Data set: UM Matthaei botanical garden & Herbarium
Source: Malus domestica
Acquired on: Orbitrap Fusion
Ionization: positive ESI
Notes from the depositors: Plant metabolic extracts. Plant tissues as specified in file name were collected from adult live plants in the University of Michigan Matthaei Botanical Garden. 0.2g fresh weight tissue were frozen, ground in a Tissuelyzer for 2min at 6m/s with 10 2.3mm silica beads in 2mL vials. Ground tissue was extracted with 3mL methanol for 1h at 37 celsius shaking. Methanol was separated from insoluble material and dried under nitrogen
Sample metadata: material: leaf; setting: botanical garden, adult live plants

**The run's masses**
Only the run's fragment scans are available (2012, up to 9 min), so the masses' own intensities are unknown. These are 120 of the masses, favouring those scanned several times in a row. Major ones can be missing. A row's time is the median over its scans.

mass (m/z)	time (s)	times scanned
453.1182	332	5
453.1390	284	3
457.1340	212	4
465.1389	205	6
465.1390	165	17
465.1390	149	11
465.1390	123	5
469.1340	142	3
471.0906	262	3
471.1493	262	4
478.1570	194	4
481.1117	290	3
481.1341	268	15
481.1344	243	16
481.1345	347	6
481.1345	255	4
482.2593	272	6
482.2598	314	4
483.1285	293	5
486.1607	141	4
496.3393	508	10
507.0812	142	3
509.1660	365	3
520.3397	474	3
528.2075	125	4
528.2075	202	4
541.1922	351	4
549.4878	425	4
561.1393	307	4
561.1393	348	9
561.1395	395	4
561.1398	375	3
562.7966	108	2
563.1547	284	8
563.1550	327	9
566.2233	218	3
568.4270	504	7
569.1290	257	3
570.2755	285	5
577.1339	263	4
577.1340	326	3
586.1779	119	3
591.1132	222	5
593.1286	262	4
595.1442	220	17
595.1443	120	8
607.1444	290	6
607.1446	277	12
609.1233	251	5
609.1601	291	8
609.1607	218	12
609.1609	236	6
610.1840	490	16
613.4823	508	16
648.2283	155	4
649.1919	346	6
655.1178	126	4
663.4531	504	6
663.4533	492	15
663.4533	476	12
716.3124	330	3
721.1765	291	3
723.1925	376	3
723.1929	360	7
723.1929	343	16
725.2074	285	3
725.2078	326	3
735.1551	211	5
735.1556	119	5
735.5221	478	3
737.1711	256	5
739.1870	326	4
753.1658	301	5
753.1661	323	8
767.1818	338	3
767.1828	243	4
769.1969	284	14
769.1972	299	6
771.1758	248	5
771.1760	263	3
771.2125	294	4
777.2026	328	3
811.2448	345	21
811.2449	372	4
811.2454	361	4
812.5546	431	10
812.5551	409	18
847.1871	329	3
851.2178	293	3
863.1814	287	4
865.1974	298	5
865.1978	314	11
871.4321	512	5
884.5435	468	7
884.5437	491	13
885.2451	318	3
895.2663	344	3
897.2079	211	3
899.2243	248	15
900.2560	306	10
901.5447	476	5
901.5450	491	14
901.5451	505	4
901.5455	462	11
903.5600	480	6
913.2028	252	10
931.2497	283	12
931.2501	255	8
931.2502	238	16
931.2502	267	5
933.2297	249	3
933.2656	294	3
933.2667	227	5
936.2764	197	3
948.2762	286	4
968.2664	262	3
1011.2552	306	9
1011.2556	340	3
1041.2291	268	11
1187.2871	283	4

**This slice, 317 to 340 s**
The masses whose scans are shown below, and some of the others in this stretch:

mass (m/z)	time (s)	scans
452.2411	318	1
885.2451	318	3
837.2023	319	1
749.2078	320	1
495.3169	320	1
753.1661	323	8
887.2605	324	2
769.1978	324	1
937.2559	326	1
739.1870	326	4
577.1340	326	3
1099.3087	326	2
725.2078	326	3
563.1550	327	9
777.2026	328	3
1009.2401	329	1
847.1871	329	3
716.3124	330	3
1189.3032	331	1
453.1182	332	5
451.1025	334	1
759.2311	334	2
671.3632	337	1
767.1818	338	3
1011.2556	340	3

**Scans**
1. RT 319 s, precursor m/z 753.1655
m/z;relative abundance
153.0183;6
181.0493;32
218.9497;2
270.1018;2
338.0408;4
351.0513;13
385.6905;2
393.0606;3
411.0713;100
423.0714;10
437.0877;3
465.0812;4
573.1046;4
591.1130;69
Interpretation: Tentative composition C36H33O18+. Confidence 0.68.
Peaks:
591.1130 = C30H23O13+
465.0812 = C24H17O10+
423.0714 = C22H15O9+
411.0713 = C21H15O9+
351.0513 = C19H11O7+
181.0493 = C9H9O4+
153.0183 = C7H5O4+

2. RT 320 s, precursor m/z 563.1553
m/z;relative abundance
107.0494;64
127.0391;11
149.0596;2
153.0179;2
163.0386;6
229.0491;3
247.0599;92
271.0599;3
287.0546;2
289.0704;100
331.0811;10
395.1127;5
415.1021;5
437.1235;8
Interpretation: C30H27O11+; most likely C30H26O11 as [M+H]+. No structure assigned. Confidence 0.91.
Peaks:
437.1235 = C24H21O8+
415.1021 = C21H19O9+
395.1127 = C22H19O7+
331.0811 = C17H15O7+
289.0704 = C15H13O6+
247.0599 = C13H11O5+
163.0386 = C9H7O3+
127.0391 = C6H7O3+
107.0494 = C7H7O+

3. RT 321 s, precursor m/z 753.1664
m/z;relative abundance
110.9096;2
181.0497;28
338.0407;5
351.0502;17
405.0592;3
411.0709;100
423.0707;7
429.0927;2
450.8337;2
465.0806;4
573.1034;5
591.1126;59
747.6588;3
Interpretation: Tentative composition C36H33O18+. Confidence 0.68.
Peaks:
591.1126 = C30H23O13+
573.1034 = C30H21O12+
465.0806 = C24H17O10+
423.0707 = C22H15O9+
411.0709 = C21H15O9+
351.0502 = C19H11O7+
181.0497 = C9H9O4+

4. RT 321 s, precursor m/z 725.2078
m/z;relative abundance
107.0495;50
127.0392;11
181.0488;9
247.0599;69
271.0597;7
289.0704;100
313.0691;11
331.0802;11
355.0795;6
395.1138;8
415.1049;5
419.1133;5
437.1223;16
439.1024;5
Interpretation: C36H37O16+; most likely C36H36O16 as [M+H]+. No structure assigned. Confidence 0.93.
Peaks:
439.1024 = C23H19O9+
437.1223 = C24H21O8+
419.1133 = C24H19O7+
415.1049 = C21H19O9+
395.1138 = C22H19O7+
331.0802 = C17H15O7+
289.0704 = C15H13O6+
271.0597 = C15H11O5+
247.0599 = C13H11O5+
127.0392 = C6H7O3+
107.0495 = C7H7O+

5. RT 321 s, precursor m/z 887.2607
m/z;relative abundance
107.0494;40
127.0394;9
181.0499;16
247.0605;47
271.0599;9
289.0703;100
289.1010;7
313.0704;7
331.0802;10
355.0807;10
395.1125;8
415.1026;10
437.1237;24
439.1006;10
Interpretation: Tentative composition C42H47O21+. Confidence 0.61.
Peaks:
437.1237 = C24H21O8+
415.1026 = C21H19O9+
395.1125 = C22H19O7+
355.0807 = C19H15O7+
331.0802 = C17H15O7+
313.0704 = C17H13O6+
289.1010 = C23H13+
289.0703 = C15H13O6+
271.0599 = C15H11O5+
247.0605 = C13H11O5+
181.0499 = C9H9O4+
127.0394 = C6H7O3+
107.0494 = C7H7O+
Possible structures for C42H46O21 [M+H]+ (probability):
0.24 O=C(CCc1cc(O)c(O)c(-c2c(OC3OC(CO)C(O)C(O)C3O)cc(O)c(C(=O)CCc3ccc(O)cc3)c2O)c1)c1c(O)cc(O)cc1OC1OC(CO)C(O)C(O)C1O
0.76 other

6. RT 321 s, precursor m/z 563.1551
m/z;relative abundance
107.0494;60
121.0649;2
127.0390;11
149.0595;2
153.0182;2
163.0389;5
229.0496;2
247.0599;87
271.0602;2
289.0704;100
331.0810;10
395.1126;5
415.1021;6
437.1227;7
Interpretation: C30H27O11+; most likely C30H26O11 as [M+H]+. No structure assigned. Confidence 0.91.
Peaks:
437.1227 = C24H21O8+
415.1021 = C21H19O9+
395.1126 = C22H19O7+
331.0810 = C17H15O7+
289.0704 = C15H13O6+
247.0599 = C13H11O5+
163.0389 = C9H7O3+
127.0390 = C6H7O3+
107.0494 = C7H7O+

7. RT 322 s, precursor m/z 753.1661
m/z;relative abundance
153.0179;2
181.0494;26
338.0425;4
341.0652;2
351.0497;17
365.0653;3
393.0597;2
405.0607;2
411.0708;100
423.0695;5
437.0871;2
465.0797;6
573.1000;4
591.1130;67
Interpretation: Tentative composition C36H33O18+. Confidence 0.68.
Peaks:
591.1130 = C30H23O13+
423.0695 = C22H15O9+
411.0708 = C21H15O9+
351.0497 = C19H11O7+
181.0494 = C9H9O4+

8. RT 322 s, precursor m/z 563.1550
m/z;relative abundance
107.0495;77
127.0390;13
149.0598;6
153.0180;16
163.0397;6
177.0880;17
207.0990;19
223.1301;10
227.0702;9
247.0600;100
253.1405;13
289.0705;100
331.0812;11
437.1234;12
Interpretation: C30H27O11+; most likely C30H26O11 as [M+H]+. No structure assigned. Confidence 0.88.
Peaks:
437.1234 = C24H21O8+
331.0812 = C17H15O7+
289.0705 = C15H13O6+
247.0600 = C13H11O5+
227.0702 = C14H11O3+
163.0397 = C9H7O3+
153.0180 = C7H5O4+
149.0598 = C9H9O2+
127.0390 = C6H7O3+
107.0495 = C7H7O+

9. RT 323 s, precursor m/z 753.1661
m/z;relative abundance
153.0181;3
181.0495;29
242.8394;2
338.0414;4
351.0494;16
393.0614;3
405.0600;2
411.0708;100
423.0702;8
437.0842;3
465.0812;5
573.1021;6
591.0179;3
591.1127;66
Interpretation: Tentative composition C36H33O18+. Confidence 0.68.
Peaks:
591.1127 = C30H23O13+
573.1021 = C30H21O12+
465.0812 = C24H17O10+
423.0702 = C22H15O9+
411.0708 = C21H15O9+
351.0494 = C19H11O7+
181.0495 = C9H9O4+

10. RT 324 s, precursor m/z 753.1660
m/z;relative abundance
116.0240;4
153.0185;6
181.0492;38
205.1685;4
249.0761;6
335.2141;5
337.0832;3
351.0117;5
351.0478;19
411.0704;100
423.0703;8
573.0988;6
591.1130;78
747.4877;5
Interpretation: Tentative composition C36H33O18+. Confidence 0.68.
Peaks:
591.1130 = C30H23O13+
423.0703 = C22H15O9+
411.0704 = C21H15O9+
249.0761 = C13H13O5+
181.0492 = C9H9O4+
153.0185 = C7H5O4+

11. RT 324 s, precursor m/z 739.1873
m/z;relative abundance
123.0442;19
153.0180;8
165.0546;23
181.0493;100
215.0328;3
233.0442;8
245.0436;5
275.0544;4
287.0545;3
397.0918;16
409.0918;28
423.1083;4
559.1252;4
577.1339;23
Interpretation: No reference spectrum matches. Formula candidates: C36H35O17+ 0.85. The first would be C36H34O17 as [M+H]+. Assuming C36H35O17+: fragments: 577.1339 C30H25O12+, 409.0918 C22H17O8+, 397.0918 C21H17O8+, 275.0544 C14H11O6+, 245.0436 C13H9O5+, 233.0442 C12H9O5+, 181.0493 C9H9O4+, 165.0546 C9H9O3+, 153.0180 C7H5O4+, 123.0442 C7H7O2+. Mass differences fit C6H10O5 to 577.1339.

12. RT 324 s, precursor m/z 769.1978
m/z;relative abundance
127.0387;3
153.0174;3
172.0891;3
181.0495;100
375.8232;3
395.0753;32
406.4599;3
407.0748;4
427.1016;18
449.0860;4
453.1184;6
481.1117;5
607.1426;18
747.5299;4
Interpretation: C37H37O18+; most likely C37H36O18 as [M+H]+. No structure assigned. Confidence 0.91.
Peaks:
607.1426 = C31H27O13+
481.1117 = C25H21O10+
453.1184 = C24H21O9+
427.1016 = C22H19O9+
395.0753 = C21H15O8+
181.0495 = C9H9O4+

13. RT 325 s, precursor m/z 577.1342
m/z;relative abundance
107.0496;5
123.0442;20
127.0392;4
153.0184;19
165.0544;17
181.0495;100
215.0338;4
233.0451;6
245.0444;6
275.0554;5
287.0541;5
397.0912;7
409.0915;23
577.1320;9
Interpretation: C30H25O12+; most likely C30H24O12 as [M+H]+. No structure assigned. Confidence 0.85.
Peaks:
577.1320 = precursor
409.0915 = C22H17O8+
397.0912 = C21H17O8+
287.0541 = C15H11O6+
275.0554 = C14H11O6+
245.0444 = C13H9O5+
233.0451 = C12H9O5+
181.0495 = C9H9O4+
165.0544 = C9H9O3+
153.0184 = C7H5O4+
127.0392 = C6H7O3+
123.0442 = C7H7O2+
107.0496 = C7H7O+

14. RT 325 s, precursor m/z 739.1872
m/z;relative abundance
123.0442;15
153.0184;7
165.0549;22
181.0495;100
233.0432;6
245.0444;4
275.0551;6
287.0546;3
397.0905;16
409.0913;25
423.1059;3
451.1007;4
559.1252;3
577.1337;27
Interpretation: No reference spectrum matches. Formula candidates: C36H35O17+ 0.85. The first would be C36H34O17 as [M+H]+. Assuming C36H35O17+: assigned product ions: 577.1337 C30H25O12+, 409.0913 C22H17O8+, 397.0905 C21H17O8+, 275.0551 C14H11O6+, 181.0495 C9H9O4+, 165.0549 C9H9O3+, 153.0184 C7H5O4+, 123.0442 C7H7O2+. Mass differences fit C6H10O5 to 577.1337.

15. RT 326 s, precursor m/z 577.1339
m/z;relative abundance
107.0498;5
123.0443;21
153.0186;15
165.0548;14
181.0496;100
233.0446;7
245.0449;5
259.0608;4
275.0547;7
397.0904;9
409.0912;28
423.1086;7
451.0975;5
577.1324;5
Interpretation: C30H25O12+; most likely C30H24O12 as [M+H]+. No structure assigned. Confidence 0.85.
Peaks:
577.1324 = precursor
423.1086 = C23H19O8+
409.0912 = C22H17O8+
397.0904 = C21H17O8+
275.0547 = C14H11O6+
245.0449 = C13H9O5+
233.0446 = C12H9O5+
181.0496 = C9H9O4+
165.0548 = C9H9O3+
153.0186 = C7H5O4+
123.0443 = C7H7O2+
107.0498 = C7H7O+

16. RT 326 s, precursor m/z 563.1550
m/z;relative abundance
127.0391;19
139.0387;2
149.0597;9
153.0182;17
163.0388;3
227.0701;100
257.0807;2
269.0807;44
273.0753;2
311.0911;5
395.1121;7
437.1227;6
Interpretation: C30H27O11+; most likely C30H26O11 as [M+H]+. No structure assigned. Confidence 0.87.
Peaks:
437.1227 = C24H21O8+
395.1121 = C22H19O7+
311.0911 = C18H15O5+
269.0807 = C16H13O4+
227.0701 = C14H11O3+
153.0182 = C7H5O4+
149.0597 = C9H9O2+
127.0391 = C6H7O3+

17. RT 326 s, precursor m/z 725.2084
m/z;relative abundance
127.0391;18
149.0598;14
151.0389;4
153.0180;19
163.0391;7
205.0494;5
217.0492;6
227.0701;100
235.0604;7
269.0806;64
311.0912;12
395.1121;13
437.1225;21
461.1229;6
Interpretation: Tentative composition C36H37O16+. Confidence 0.65.
Peaks:
461.1229 = C26H21O8+
437.1225 = C24H21O8+
395.1121 = C22H19O7+
311.0912 = C18H15O5+
269.0806 = C16H13O4+
235.0604 = C12H11O5+
227.0701 = C14H11O3+
217.0492 = C12H9O4+
205.0494 = C11H9O4+
163.0391 = C9H7O3+
153.0180 = C7H5O4+
151.0389 = C8H7O3+
149.0598 = C9H9O2+
127.0391 = C6H7O3+

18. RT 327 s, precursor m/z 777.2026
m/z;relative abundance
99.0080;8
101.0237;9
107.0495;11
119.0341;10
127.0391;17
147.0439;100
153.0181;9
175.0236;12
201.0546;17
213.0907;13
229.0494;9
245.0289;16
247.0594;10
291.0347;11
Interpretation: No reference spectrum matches. Formula: undetermined. Low-mass fragments fit 127.0391 C6H7O3+, 107.0495 C7H7O+, 101.0237 C4H5O3+, 99.0080 C4H3O3+.

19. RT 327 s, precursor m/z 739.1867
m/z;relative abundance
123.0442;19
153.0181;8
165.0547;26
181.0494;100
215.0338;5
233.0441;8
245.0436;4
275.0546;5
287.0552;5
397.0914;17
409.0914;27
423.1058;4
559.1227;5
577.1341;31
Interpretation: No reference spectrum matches. Formula candidates: C36H35O17+ 0.82. The first would be C36H34O17 as [M+H]+. Assuming C36H35O17+: assigned product ions: 577.1341 C30H25O12+, 559.1227 C30H23O11+, 423.1058 C23H19O8+, 409.0914 C22H17O8+, 397.0914 C21H17O8+, 287.0552 C15H11O6+, 275.0546 C14H11O6+, 245.0436 C13H9O5+, 233.0441 C12H9O5+, 215.0338 C12H7O4+, 181.0494 C9H9O4+, 165.0547 C9H9O3+, 153.0181 C7H5O4+, 123.0442 C7H7O2+. Mass differences fit C6H10O5 to 577.1341.

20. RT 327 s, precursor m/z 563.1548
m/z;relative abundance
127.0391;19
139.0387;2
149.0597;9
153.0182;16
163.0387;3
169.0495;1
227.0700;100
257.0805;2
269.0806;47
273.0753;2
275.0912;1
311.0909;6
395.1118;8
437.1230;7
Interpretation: C30H27O11+; most likely C30H26O11 as [M+H]+. No structure assigned. Confidence 0.87.
Peaks:
437.1230 = C24H21O8+
395.1118 = C22H19O7+
311.0909 = C18H15O5+
269.0806 = C16H13O4+
227.0700 = C14H11O3+
153.0182 = C7H5O4+
149.0597 = C9H9O2+
127.0391 = C6H7O3+

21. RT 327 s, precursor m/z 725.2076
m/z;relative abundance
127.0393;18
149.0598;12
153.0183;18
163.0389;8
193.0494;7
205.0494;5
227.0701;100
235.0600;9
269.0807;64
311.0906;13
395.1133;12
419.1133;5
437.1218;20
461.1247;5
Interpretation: Tentative composition C36H37O16+. Confidence 0.65.
Peaks:
461.1247 = C26H21O8+
437.1218 = C24H21O8+
419.1133 = C24H19O7+
395.1133 = C22H19O7+
311.0906 = C18H15O5+
269.0807 = C16H13O4+
235.0600 = C12H11O5+
227.0701 = C14H11O3+
205.0494 = C11H9O4+
193.0494 = C10H9O4+
163.0389 = C9H7O3+
153.0183 = C7H5O4+
149.0598 = C9H9O2+
127.0393 = C6H7O3+

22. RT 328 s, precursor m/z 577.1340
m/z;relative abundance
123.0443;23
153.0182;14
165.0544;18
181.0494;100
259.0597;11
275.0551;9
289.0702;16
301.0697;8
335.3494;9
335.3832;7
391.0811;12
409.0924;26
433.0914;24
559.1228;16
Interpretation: C30H25O12+; most likely C30H24O12 as [M+H]+. No structure assigned. Confidence 0.81.
Peaks:
559.1228 = C30H23O11+ (H2O lost)
433.0914 = C24H17O8+
409.0924 = C22H17O8+
391.0811 = C22H15O7+
301.0697 = C16H13O6+
289.0702 = C15H13O6+
275.0551 = C14H11O6+
259.0597 = C14H11O5+
181.0494 = C9H9O4+
165.0544 = C9H9O3+
153.0182 = C7H5O4+
123.0443 = C7H7O2+

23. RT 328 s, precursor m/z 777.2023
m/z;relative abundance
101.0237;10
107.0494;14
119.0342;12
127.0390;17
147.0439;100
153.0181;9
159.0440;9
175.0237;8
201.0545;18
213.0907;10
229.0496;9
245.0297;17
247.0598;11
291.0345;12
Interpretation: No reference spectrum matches. Formula: undetermined. Low-mass fragments fit 107.0494 C7H7O+, 101.0237 C4H5O3+.

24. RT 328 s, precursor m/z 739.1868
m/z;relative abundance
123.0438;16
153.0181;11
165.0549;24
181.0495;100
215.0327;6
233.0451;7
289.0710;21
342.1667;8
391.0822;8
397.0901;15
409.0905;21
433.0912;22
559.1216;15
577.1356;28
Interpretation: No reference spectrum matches. Formula: undetermined. Mass differences fit C6H10O5 to 577.1356, C6H12O6 to 559.1216.

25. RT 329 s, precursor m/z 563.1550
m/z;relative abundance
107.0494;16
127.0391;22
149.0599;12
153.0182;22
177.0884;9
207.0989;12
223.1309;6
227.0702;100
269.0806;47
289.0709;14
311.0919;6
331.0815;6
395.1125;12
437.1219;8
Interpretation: C30H27O11+; most likely C30H26O11 as [M+H]+. No structure assigned. Confidence 0.85.
Peaks:
437.1219 = C24H21O8+
395.1125 = C22H19O7+
331.0815 = C17H15O7+
311.0919 = C18H15O5+
289.0709 = C15H13O6+
269.0806 = C16H13O4+
227.0702 = C14H11O3+
153.0182 = C7H5O4+
149.0599 = C9H9O2+
127.0391 = C6H7O3+
107.0494 = C7H7O+

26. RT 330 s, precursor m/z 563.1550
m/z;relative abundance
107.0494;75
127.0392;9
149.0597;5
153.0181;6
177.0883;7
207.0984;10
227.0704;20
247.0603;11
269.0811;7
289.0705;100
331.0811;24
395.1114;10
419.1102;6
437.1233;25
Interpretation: C30H27O11+; most likely C30H26O11 as [M+H]+. No structure assigned. Confidence 0.90.
Peaks:
437.1233 = C24H21O8+
395.1114 = C22H19O7+
331.0811 = C17H15O7+
289.0705 = C15H13O6+
269.0811 = C16H13O4+
247.0603 = C13H11O5+
227.0704 = C14H11O3+
153.0181 = C7H5O4+
149.0597 = C9H9O2+
127.0392 = C6H7O3+
107.0494 = C7H7O+

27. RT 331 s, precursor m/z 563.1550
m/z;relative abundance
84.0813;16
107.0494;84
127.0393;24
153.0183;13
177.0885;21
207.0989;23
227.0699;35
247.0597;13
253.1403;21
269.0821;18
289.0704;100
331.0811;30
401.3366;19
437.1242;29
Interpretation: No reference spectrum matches. Formula: undetermined. Low-mass fragments fit 127.0393 C6H7O3+, 107.0494 C7H7O+, 84.0813 C5H10N+. Often a marker: 84.0813 (lysine or pipecolate immonium); isomers are possible.

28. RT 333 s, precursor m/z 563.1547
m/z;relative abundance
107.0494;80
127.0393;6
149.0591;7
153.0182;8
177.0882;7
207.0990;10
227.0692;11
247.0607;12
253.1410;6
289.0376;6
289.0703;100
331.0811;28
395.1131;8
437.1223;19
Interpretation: C30H27O11+; most likely C30H26O11 as [M+H]+. No structure assigned. Confidence 0.90.
Peaks:
437.1223 = C24H21O8+
395.1131 = C22H19O7+
331.0811 = C17H15O7+
289.0703 = C15H13O6+
247.0607 = C13H11O5+
153.0182 = C7H5O4+
149.0591 = C9H9O2+
127.0393 = C6H7O3+
107.0494 = C7H7O+

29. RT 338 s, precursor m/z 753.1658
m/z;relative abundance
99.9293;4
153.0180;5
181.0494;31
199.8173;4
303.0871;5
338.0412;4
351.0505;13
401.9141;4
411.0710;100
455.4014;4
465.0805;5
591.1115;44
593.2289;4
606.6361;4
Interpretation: Tentative composition C36H33O18+. Confidence 0.68.
Peaks:
591.1115 = C30H23O13+
465.0805 = C24H17O10+
411.0710 = C21H15O9+
351.0505 = C19H11O7+
303.0871 = C16H15O6+
181.0494 = C9H9O4+
153.0180 = C7H5O4+

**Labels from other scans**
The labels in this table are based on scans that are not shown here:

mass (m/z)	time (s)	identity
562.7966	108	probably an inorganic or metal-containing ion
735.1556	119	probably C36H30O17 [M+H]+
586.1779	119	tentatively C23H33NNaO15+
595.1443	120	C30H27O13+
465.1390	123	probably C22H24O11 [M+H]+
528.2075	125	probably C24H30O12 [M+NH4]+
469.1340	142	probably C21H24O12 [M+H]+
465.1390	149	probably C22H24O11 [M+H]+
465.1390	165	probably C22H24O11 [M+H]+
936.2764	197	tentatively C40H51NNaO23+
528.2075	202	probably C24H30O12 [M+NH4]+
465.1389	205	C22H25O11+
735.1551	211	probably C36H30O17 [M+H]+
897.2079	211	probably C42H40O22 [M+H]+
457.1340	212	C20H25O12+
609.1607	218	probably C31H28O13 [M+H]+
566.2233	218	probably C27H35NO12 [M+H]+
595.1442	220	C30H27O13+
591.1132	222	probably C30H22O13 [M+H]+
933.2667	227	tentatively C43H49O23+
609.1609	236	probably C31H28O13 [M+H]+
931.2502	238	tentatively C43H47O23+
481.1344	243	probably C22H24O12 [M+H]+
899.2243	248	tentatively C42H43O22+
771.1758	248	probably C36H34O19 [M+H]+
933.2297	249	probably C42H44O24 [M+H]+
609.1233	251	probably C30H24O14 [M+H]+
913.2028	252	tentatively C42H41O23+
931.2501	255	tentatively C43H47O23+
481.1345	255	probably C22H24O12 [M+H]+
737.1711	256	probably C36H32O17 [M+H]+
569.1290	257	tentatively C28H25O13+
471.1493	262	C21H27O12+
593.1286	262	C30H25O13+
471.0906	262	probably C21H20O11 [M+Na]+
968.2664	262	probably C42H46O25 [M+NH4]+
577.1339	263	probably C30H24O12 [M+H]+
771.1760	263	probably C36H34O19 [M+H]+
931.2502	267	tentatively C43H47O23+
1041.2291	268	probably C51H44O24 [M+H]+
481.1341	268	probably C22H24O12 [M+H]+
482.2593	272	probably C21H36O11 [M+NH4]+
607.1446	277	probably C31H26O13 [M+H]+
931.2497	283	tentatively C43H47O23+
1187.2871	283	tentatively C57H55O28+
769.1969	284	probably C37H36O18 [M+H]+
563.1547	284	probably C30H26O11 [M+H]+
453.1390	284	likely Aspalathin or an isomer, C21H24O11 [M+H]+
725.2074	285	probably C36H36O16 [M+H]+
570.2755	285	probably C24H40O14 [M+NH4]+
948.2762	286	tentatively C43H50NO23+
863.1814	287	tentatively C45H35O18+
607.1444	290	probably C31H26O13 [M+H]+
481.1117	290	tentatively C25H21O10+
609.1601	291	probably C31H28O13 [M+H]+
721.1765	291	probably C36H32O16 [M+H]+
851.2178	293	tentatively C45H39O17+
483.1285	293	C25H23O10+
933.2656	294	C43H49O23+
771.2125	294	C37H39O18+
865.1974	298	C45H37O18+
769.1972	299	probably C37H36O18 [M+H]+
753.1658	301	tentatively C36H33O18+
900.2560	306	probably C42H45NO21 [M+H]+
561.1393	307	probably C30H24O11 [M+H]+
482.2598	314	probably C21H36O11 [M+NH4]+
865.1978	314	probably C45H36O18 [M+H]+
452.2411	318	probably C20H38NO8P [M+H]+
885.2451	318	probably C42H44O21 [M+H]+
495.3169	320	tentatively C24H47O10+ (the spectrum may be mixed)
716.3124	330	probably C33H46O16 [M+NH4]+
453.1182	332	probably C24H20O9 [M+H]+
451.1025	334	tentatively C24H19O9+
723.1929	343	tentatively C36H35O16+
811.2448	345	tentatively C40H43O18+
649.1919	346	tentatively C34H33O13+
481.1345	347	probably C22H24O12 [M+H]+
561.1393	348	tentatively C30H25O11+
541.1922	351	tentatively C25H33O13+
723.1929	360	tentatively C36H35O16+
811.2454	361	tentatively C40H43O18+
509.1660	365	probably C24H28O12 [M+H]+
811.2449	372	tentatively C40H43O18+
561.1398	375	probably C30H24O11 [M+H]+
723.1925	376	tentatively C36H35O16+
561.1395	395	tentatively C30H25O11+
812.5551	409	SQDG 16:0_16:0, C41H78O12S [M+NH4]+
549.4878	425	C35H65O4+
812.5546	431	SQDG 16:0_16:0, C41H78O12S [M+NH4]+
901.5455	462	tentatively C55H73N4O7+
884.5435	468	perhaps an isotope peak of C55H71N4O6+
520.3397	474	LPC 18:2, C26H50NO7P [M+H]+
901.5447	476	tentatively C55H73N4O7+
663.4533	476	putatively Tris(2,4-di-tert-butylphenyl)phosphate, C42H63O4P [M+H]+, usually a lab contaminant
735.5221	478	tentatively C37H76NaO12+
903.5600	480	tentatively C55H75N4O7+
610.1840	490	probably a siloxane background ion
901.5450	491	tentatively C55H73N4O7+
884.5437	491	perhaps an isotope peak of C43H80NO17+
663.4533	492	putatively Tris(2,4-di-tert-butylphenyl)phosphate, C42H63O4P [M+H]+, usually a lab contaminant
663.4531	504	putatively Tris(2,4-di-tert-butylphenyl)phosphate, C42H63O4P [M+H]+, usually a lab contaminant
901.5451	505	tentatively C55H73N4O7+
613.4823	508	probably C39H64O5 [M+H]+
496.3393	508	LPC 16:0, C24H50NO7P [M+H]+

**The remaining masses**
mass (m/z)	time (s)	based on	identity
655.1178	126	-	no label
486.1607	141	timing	probably [M+NH4]+ of the molecule that gives 469.1340 (C21H24O12)
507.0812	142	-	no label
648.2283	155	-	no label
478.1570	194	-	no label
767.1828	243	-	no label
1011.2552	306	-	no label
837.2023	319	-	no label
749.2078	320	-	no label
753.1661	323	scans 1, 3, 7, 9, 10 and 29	tentatively C36H33O18+
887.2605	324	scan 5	tentatively C42H47O21+
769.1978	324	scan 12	probably C37H36O18 [M+H]+
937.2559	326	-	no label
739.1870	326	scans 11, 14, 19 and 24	no label
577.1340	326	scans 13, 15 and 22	probably C30H24O12 [M+H]+
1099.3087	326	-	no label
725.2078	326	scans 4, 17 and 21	probably C36H36O16 [M+H]+
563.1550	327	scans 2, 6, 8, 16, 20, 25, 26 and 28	probably C30H26O11 [M+H]+
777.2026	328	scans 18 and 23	no label
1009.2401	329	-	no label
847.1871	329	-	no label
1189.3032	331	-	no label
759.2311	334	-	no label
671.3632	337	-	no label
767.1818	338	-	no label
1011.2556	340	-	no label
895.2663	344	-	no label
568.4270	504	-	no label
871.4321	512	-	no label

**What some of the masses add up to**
- At 142 s, 2 masses probably come from one molecule, C21H24O12: 469.1340 [M+H]+ and 486.1607 [M+NH4]+.